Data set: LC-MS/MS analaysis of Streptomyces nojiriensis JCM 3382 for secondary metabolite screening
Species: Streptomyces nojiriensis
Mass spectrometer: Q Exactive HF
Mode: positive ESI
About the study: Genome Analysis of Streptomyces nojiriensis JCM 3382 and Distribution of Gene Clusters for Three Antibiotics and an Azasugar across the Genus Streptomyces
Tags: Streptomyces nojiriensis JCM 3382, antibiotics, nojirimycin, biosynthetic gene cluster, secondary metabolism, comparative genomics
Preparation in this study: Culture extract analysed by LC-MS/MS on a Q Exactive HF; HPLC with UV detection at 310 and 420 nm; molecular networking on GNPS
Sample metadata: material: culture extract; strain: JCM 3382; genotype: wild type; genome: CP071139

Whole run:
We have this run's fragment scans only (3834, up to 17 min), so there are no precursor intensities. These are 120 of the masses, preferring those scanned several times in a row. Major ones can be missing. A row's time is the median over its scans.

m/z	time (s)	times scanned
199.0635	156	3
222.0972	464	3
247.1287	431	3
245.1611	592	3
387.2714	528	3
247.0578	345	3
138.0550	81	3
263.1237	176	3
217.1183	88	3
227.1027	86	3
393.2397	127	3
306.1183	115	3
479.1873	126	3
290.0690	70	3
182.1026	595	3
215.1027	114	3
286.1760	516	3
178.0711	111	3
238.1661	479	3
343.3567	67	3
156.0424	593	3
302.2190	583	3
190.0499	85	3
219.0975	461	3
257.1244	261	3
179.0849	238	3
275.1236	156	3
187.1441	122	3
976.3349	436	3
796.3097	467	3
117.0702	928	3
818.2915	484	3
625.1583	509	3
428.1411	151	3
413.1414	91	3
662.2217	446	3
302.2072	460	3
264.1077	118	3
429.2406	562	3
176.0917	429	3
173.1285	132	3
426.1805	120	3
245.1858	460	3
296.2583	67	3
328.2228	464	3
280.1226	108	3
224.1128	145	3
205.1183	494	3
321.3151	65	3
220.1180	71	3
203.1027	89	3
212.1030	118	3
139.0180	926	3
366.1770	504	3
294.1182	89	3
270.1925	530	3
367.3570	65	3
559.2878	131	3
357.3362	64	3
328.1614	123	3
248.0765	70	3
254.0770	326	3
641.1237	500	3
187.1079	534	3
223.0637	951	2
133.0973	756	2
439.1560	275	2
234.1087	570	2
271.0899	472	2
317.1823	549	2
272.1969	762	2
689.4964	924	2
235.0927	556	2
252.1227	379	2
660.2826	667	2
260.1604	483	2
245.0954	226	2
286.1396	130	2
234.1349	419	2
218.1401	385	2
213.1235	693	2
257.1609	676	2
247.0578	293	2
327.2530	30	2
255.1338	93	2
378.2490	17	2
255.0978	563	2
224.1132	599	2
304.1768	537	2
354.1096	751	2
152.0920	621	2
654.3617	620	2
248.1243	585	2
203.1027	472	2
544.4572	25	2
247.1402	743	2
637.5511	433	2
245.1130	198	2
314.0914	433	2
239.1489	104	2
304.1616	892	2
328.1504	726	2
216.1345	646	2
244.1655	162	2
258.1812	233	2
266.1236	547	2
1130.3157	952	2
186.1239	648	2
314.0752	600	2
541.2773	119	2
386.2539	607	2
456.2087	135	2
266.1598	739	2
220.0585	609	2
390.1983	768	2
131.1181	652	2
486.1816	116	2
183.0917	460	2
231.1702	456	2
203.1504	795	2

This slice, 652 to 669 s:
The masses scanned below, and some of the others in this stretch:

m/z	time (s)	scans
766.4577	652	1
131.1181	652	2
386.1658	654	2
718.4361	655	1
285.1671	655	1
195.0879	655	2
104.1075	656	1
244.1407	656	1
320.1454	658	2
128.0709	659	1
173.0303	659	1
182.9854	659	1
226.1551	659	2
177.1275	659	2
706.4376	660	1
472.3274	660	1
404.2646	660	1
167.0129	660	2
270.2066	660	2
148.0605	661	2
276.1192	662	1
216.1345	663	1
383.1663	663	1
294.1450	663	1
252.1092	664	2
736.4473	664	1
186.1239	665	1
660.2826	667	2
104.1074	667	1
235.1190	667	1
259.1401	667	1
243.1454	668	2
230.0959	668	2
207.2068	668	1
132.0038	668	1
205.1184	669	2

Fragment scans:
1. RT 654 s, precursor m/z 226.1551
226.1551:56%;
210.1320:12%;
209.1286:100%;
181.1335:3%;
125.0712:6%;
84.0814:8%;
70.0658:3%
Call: C11H20N3O2+; most likely C11H19N3O2 as [M+H]+. No structure assigned. (p = 0.98). Class: Carboxylic acids and derivatives.
Structure candidates for C11H19N3O2 [M+H]+, most likely first: NCCCCC1NC(=O)C2CCCN2C1=O, p=0.40; not listed, p=0.60
Peak assignments: 84.0814 = C5H10N+; 125.0712 = C6H9N2O+; 209.1286 = C11H17N2O2+ loss of NH3; 226.1551 = precursor

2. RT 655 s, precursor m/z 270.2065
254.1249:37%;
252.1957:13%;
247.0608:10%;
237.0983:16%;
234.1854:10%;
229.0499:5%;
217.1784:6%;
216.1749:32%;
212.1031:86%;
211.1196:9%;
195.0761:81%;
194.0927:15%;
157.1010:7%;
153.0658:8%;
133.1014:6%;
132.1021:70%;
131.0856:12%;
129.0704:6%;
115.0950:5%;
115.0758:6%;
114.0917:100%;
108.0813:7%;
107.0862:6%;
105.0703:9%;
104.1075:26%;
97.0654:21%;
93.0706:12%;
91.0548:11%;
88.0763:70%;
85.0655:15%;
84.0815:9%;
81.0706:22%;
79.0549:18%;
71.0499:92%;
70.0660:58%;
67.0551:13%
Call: Best ion formula, uncertain: C15H28NO3+. (p = 0.78).
Peak assignments: 67.0551 = C5H7+; 70.0660 = C4H8N+; 71.0499 = C4H7O+; 79.0549 = C6H7+; 81.0706 = C6H9+; 84.0815 = C5H10N+; 85.0655 = C5H9O+; 88.0763 = C4H10NO+; 91.0548 = C7H7+; 93.0706 = C7H9+; 97.0654 = C6H9O+; 104.1075 = C5H14NO+; 105.0703 = C8H9+; 107.0862 = C8H11+; 108.0813 = C7H10N+; 114.0917 = C6H12NO+; 115.0758 = C6H11O2+; 129.0704 = C10H9+; 131.0856 = C10H11+; 132.1021 = C6H14NO2+; 133.1014 = C10H13+; 157.1010 = C12H13+; 216.1749 = C15H22N+ loss of 3 H2O; 234.1854 = C15H24NO+ loss of 2 H2O; 252.1957 = C15H26NO2+ loss of H2O

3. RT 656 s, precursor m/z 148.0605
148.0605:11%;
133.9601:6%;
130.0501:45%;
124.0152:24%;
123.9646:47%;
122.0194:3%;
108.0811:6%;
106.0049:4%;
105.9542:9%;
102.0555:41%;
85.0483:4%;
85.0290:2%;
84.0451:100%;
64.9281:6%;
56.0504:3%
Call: [M+H]+ of C5H9NO4: glutamic acid, NC(CCC(=O)O)C(=O)O. (p = 0.93). Class: Carboxylic acids and derivatives.
Structure candidates for C5H9NO4 [M+H]+, most likely first: glutamic acid, NC(CCC(=O)O)C(=O)O, p=0.93; not listed, p=0.07
Peak assignments: 84.0451 = C4H6NO+ loss of CH2O2 + H2O; 102.0555 = C4H8NO2+ loss of CH2O2; 130.0501 = C5H8NO3+ loss of H2O; 148.0605 = precursor

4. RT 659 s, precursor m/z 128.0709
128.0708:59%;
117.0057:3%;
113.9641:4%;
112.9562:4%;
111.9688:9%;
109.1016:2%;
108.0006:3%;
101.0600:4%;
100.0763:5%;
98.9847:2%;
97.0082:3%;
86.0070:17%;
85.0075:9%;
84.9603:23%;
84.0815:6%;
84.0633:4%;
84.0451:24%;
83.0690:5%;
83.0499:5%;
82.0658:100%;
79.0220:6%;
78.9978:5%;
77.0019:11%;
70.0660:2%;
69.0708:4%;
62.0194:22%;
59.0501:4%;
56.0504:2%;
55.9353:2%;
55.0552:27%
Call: Best ion formula, uncertain: C6H10NO2+. (p = 0.61).
Peak assignments: 55.0552 = C4H7+ loss of C2H3NO2; 82.0658 = C5H8N+ loss of CH2O2; 83.0499 = C5H7O+ loss of CH3NO; 84.0451 = C4H6NO+ loss of C2H4O; 84.0815 = C5H10N+ loss of CO2; 100.0763 = C5H10NO+ loss of CO; 101.0600 = C5H9O2+ loss of HCN; 128.0708 = precursor

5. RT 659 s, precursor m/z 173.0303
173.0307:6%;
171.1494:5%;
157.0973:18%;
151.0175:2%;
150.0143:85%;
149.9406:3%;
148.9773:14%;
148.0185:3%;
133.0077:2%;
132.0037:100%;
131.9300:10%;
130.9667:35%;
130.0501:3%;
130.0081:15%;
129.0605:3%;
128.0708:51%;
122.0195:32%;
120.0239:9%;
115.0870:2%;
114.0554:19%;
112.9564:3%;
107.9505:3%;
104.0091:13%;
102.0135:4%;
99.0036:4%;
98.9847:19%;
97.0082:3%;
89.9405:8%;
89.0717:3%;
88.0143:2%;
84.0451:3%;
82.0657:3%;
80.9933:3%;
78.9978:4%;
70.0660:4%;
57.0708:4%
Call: Not annotated.

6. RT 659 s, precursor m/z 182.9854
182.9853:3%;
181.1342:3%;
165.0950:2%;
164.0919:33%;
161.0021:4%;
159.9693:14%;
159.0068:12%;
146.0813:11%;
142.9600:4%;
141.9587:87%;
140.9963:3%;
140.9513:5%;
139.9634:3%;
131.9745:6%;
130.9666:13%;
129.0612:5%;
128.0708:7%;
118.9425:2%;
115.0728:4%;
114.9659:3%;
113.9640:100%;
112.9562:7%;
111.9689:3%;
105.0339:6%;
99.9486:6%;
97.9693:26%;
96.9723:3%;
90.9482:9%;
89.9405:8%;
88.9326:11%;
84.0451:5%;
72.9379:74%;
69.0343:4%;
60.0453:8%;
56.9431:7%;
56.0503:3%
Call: Reads as inorganic or metal-containing ion. (p = 0.80)

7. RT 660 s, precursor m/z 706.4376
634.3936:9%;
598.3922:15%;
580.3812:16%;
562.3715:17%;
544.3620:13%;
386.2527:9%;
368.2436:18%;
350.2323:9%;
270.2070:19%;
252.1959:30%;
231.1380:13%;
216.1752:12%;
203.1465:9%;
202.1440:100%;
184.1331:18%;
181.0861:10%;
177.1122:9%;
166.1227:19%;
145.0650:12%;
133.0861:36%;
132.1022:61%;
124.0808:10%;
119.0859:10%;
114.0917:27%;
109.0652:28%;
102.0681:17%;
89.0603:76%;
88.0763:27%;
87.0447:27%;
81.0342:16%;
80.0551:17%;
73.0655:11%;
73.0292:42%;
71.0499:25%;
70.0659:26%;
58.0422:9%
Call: Formula candidates: C35H64NO13+, score 0.62. Under C35H64NO13+: fragments: 368.2436 C20H34NO5+, 270.2070 C15H28NO3+, 252.1959 C15H26NO2+, 231.1380 C15H19O2+, 216.1752 C15H22N+, 202.1440 C10H20NO3+, 184.1331 C10H18NO2+, 181.0861 C10H13O3+, 177.1122 C8H17O4+, 166.1227 C10H16NO+, 145.0650 C10H9O+, 133.0861 C6H13O3+, 119.0859 C9H11+, 109.0652 C7H9O+, 89.0603 C4H9O2+, 87.0447 C4H7O2+, 81.0342 C5H5O+, 73.0655 C4H9O+, 73.0292 C3H5O2+, 71.0499 C4H7O+.

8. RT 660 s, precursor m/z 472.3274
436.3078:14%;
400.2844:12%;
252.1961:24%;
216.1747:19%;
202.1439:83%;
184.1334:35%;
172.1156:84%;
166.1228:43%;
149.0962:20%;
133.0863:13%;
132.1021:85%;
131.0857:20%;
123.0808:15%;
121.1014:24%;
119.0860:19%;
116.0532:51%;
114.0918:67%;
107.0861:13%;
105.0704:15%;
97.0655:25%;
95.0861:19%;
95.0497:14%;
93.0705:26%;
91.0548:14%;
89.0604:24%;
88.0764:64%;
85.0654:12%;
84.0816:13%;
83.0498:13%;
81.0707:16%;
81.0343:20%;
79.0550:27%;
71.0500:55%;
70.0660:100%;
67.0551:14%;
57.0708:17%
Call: Mass differences fit 2 H2O to 436.3078. Small ions: 166.1228 C10H16NO+, 149.0962 C10H13O+, 133.0863 C6H13O3+, 132.1021 C6H14NO2+, 131.0857 C10H11+, 123.0808 C8H11O+, 121.1014 C9H13+, 119.0860 C9H11+, 114.0918 C6H12NO+, 107.0861 C8H11+, 105.0704 C8H9+, 97.0655 C6H9O+, 95.0861 C7H11+, 95.0497 C6H7O+, 93.0705 C7H9+, 91.0548 C7H7+, 89.0604 C4H9O2+, 88.0764 C4H10NO+, 85.0654 C5H9O+, 83.0498 C5H7O+. Often a marker: 89.0604 (polyethylene glycol unit); isomers are possible.

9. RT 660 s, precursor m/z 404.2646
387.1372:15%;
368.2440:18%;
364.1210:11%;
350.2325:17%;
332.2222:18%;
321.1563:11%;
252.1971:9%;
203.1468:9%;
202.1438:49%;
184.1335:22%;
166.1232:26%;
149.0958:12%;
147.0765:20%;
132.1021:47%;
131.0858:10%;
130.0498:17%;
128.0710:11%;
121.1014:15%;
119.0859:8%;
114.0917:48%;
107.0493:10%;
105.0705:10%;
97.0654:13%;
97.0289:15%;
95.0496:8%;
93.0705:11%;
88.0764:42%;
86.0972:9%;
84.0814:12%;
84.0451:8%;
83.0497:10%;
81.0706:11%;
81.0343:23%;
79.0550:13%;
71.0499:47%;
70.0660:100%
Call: C20H38NO7+; most likely C20H37NO7 as [M+H]+. No structure assigned. (p = 0.85).
Peak assignments: 70.0660 = C4H8N+; 71.0499 = C4H7O+; 79.0550 = C6H7+; 81.0343 = C5H5O+; 81.0706 = C6H9+; 83.0497 = C5H7O+; 84.0451 = C4H6NO+; 84.0814 = C5H10N+; 86.0972 = C5H12N+; 88.0764 = C4H10NO+; 93.0705 = C7H9+; 95.0496 = C6H7O+; 97.0289 = C5H5O2+; 97.0654 = C6H9O+; 105.0705 = C8H9+; 107.0493 = C7H7O+; 114.0917 = C6H12NO+; 119.0859 = C9H11+; 121.1014 = C9H13+; 128.0710 = C6H10NO2+; 130.0498 = C5H8NO3+; 131.0858 = C10H11+; 132.1021 = C6H14NO2+; 149.0958 = C10H13O+; 166.1232 = C10H16NO+; 184.1335 = C10H18NO2+; 202.1438 = C10H20NO3+; 252.1971 = C15H26NO2+; 332.2222 = C20H30NO3+; 368.2440 = C20H34NO5+ loss of 2 H2O

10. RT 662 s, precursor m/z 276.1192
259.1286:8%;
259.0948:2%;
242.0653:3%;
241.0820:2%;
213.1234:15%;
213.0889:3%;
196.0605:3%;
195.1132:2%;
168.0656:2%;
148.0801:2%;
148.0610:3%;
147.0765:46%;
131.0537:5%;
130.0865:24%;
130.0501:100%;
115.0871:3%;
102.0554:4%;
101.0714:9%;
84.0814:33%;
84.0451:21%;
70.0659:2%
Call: The ion is C10H18N3O6+. (p = 1.00). Class: Carboxylic acids and derivatives.
Peak assignments: 84.0451 = C4H6NO+; 84.0814 = C5H10N+; 101.0714 = C4H9N2O+; 102.0554 = C4H8NO2+; 130.0501 = C5H8NO3+; 130.0865 = C6H12NO2+; 147.0765 = C5H11N2O3+

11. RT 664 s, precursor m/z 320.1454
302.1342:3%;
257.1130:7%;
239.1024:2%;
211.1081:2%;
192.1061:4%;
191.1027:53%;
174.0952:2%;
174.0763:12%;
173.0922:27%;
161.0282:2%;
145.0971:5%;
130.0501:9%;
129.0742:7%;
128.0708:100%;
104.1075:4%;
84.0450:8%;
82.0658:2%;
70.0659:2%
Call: Tentatively gamma-glutamyl-meso-diaminopimelic acid, NC(CCCC(NC(=O)CCC(N)C(=O)O)C(=O)O)C(=O)O or a related isomer (C12H21N3O7, [M+H]+). (p = 0.51). Class: Carboxylic acids and derivatives.
Structure candidates for C12H21N3O7 [M+H]+, most likely first: gamma-glutamyl-meso-diaminopimelic acid, NC(CCCC(NC(=O)CCC(N)C(=O)O)C(=O)O)C(=O)O, p=0.26; not listed, p=0.74
Peak assignments: 84.0450 = C4H6NO+; 128.0708 = C6H10NO2+; 130.0501 = C5H8NO3+; 145.0971 = C6H13N2O2+; 173.0922 = C7H13N2O3+; 174.0763 = C7H12NO4+; 191.1027 = C7H15N2O4+; 257.1130 = C11H17N2O5+ loss of CH5NO2

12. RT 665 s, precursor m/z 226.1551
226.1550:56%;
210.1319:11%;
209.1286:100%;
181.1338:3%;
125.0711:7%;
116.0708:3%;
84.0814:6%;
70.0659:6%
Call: C11H20N3O2+; most likely C11H19N3O2 as [M+H]+. No structure assigned. (p = 0.98). Class: Carboxylic acids and derivatives.
Structure candidates for C11H19N3O2 [M+H]+, most likely first: NCCCCC1NC(=O)C2CCCN2C1=O, p=0.40; not listed, p=0.60
Peak assignments: 70.0659 = C4H8N+; 84.0814 = C5H10N+; 125.0711 = C6H9N2O+; 209.1286 = C11H17N2O2+ loss of NH3; 226.1550 = precursor

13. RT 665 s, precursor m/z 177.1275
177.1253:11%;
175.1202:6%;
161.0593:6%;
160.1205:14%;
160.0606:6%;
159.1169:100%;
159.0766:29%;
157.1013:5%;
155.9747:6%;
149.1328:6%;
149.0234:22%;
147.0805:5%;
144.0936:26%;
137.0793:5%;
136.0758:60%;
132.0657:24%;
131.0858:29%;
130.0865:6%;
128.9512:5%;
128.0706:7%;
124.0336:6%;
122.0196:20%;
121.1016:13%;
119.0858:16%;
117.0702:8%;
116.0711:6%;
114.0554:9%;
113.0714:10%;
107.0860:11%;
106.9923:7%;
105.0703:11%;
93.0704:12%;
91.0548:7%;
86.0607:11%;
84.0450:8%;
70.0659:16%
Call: Mass differences fit H2O to 159.1169, C2H6O to 131.0858. Small ions: 159.1169 C12H15+, 149.1328 C11H17+, 131.0858 C10H11+, 121.1016 C9H13+, 119.0858 C9H11+, 117.0702 C9H9+, 107.0860 C8H11+, 105.0703 C8H9+, 93.0704 C7H9+, 91.0548 C7H7+.

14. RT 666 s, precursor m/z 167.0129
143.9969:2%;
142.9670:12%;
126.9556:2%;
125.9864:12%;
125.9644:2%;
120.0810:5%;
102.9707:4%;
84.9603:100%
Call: Reads as inorganic or metal-containing ion. (p = 0.80)

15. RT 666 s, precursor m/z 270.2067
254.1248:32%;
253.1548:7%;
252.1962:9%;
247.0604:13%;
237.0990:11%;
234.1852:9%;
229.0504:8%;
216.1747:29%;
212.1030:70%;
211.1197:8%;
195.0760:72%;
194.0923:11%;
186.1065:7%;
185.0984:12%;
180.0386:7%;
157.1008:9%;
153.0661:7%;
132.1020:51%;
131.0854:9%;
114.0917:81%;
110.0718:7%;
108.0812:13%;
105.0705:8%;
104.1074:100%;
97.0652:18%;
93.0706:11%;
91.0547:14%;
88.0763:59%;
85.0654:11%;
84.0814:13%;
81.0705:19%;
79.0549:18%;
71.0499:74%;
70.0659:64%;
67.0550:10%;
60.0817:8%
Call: Best ion formula, uncertain: C15H28NO3+. (p = 0.78).
Peak assignments: 60.0817 = C3H10N+; 67.0550 = C5H7+; 70.0659 = C4H8N+; 71.0499 = C4H7O+; 79.0549 = C6H7+; 81.0705 = C6H9+; 84.0814 = C5H10N+; 85.0654 = C5H9O+; 88.0763 = C4H10NO+; 91.0547 = C7H7+; 93.0706 = C7H9+; 97.0652 = C6H9O+; 104.1074 = C5H14NO+; 105.0705 = C8H9+; 108.0812 = C7H10N+; 114.0917 = C6H12NO+; 131.0854 = C10H11+; 132.1020 = C6H14NO2+; 157.1008 = C12H13+; 216.1747 = C15H22N+ loss of 3 H2O; 234.1852 = C15H24NO+ loss of 2 H2O; 252.1962 = C15H26NO2+ loss of H2O

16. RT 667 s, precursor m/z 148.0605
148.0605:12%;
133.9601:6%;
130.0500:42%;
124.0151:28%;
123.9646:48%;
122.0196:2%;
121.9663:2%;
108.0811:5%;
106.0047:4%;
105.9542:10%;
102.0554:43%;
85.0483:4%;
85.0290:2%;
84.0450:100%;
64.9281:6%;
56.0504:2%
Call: [M+H]+ of C5H9NO4: glutamic acid, NC(CCC(=O)O)C(=O)O. (p = 0.93). Class: Carboxylic acids and derivatives.
Structure candidates for C5H9NO4 [M+H]+, most likely first: glutamic acid, NC(CCC(=O)O)C(=O)O, p=0.93; not listed, p=0.07
Peak assignments: 84.0450 = C4H6NO+ loss of CH2O2 + H2O; 102.0554 = C4H8NO2+ loss of CH2O2; 130.0500 = C5H8NO3+ loss of H2O; 148.0605 = precursor

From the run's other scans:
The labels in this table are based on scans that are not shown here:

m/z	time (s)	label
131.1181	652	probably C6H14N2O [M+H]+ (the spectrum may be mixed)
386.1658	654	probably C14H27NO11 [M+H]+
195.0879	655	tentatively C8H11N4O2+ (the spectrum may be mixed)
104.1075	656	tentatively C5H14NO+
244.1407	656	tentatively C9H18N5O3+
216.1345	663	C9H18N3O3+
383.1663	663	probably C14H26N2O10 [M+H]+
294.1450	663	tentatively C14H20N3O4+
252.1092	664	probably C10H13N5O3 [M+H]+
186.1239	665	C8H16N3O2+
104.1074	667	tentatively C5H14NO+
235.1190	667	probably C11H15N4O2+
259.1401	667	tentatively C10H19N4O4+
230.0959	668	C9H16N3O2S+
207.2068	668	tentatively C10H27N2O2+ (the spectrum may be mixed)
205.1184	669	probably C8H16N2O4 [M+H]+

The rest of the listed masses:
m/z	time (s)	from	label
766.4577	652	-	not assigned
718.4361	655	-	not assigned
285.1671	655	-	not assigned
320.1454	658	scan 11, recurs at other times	tentatively gamma-glutamyl-meso-diaminopimelic acid or an isomer, C12H21N3O7 [M+H]+ (perhaps background, or a peak's tail)
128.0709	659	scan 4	tentatively C6H10NO2+
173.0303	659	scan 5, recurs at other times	not assigned (perhaps background, or a peak's tail)
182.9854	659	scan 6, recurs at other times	probably an inorganic or metal-containing ion (perhaps background, or a peak's tail)
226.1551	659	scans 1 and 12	probably C11H19N3O2 [M+H]+
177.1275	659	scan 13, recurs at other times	not assigned (perhaps background, or a peak's tail)
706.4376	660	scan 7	not assigned
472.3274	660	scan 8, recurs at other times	not assigned (perhaps background, or a peak's tail)
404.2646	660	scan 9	probably C20H37NO7 [M+H]+
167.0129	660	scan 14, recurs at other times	probably an inorganic or metal-containing ion (perhaps background, or a peak's tail)
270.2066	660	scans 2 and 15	tentatively C15H28NO3+
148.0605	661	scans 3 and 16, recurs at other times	glutamic acid, C5H9NO4 [M+H]+ (perhaps background, or a peak's tail)
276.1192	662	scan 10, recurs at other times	C10H18N3O6+ (perhaps background, or a peak's tail)
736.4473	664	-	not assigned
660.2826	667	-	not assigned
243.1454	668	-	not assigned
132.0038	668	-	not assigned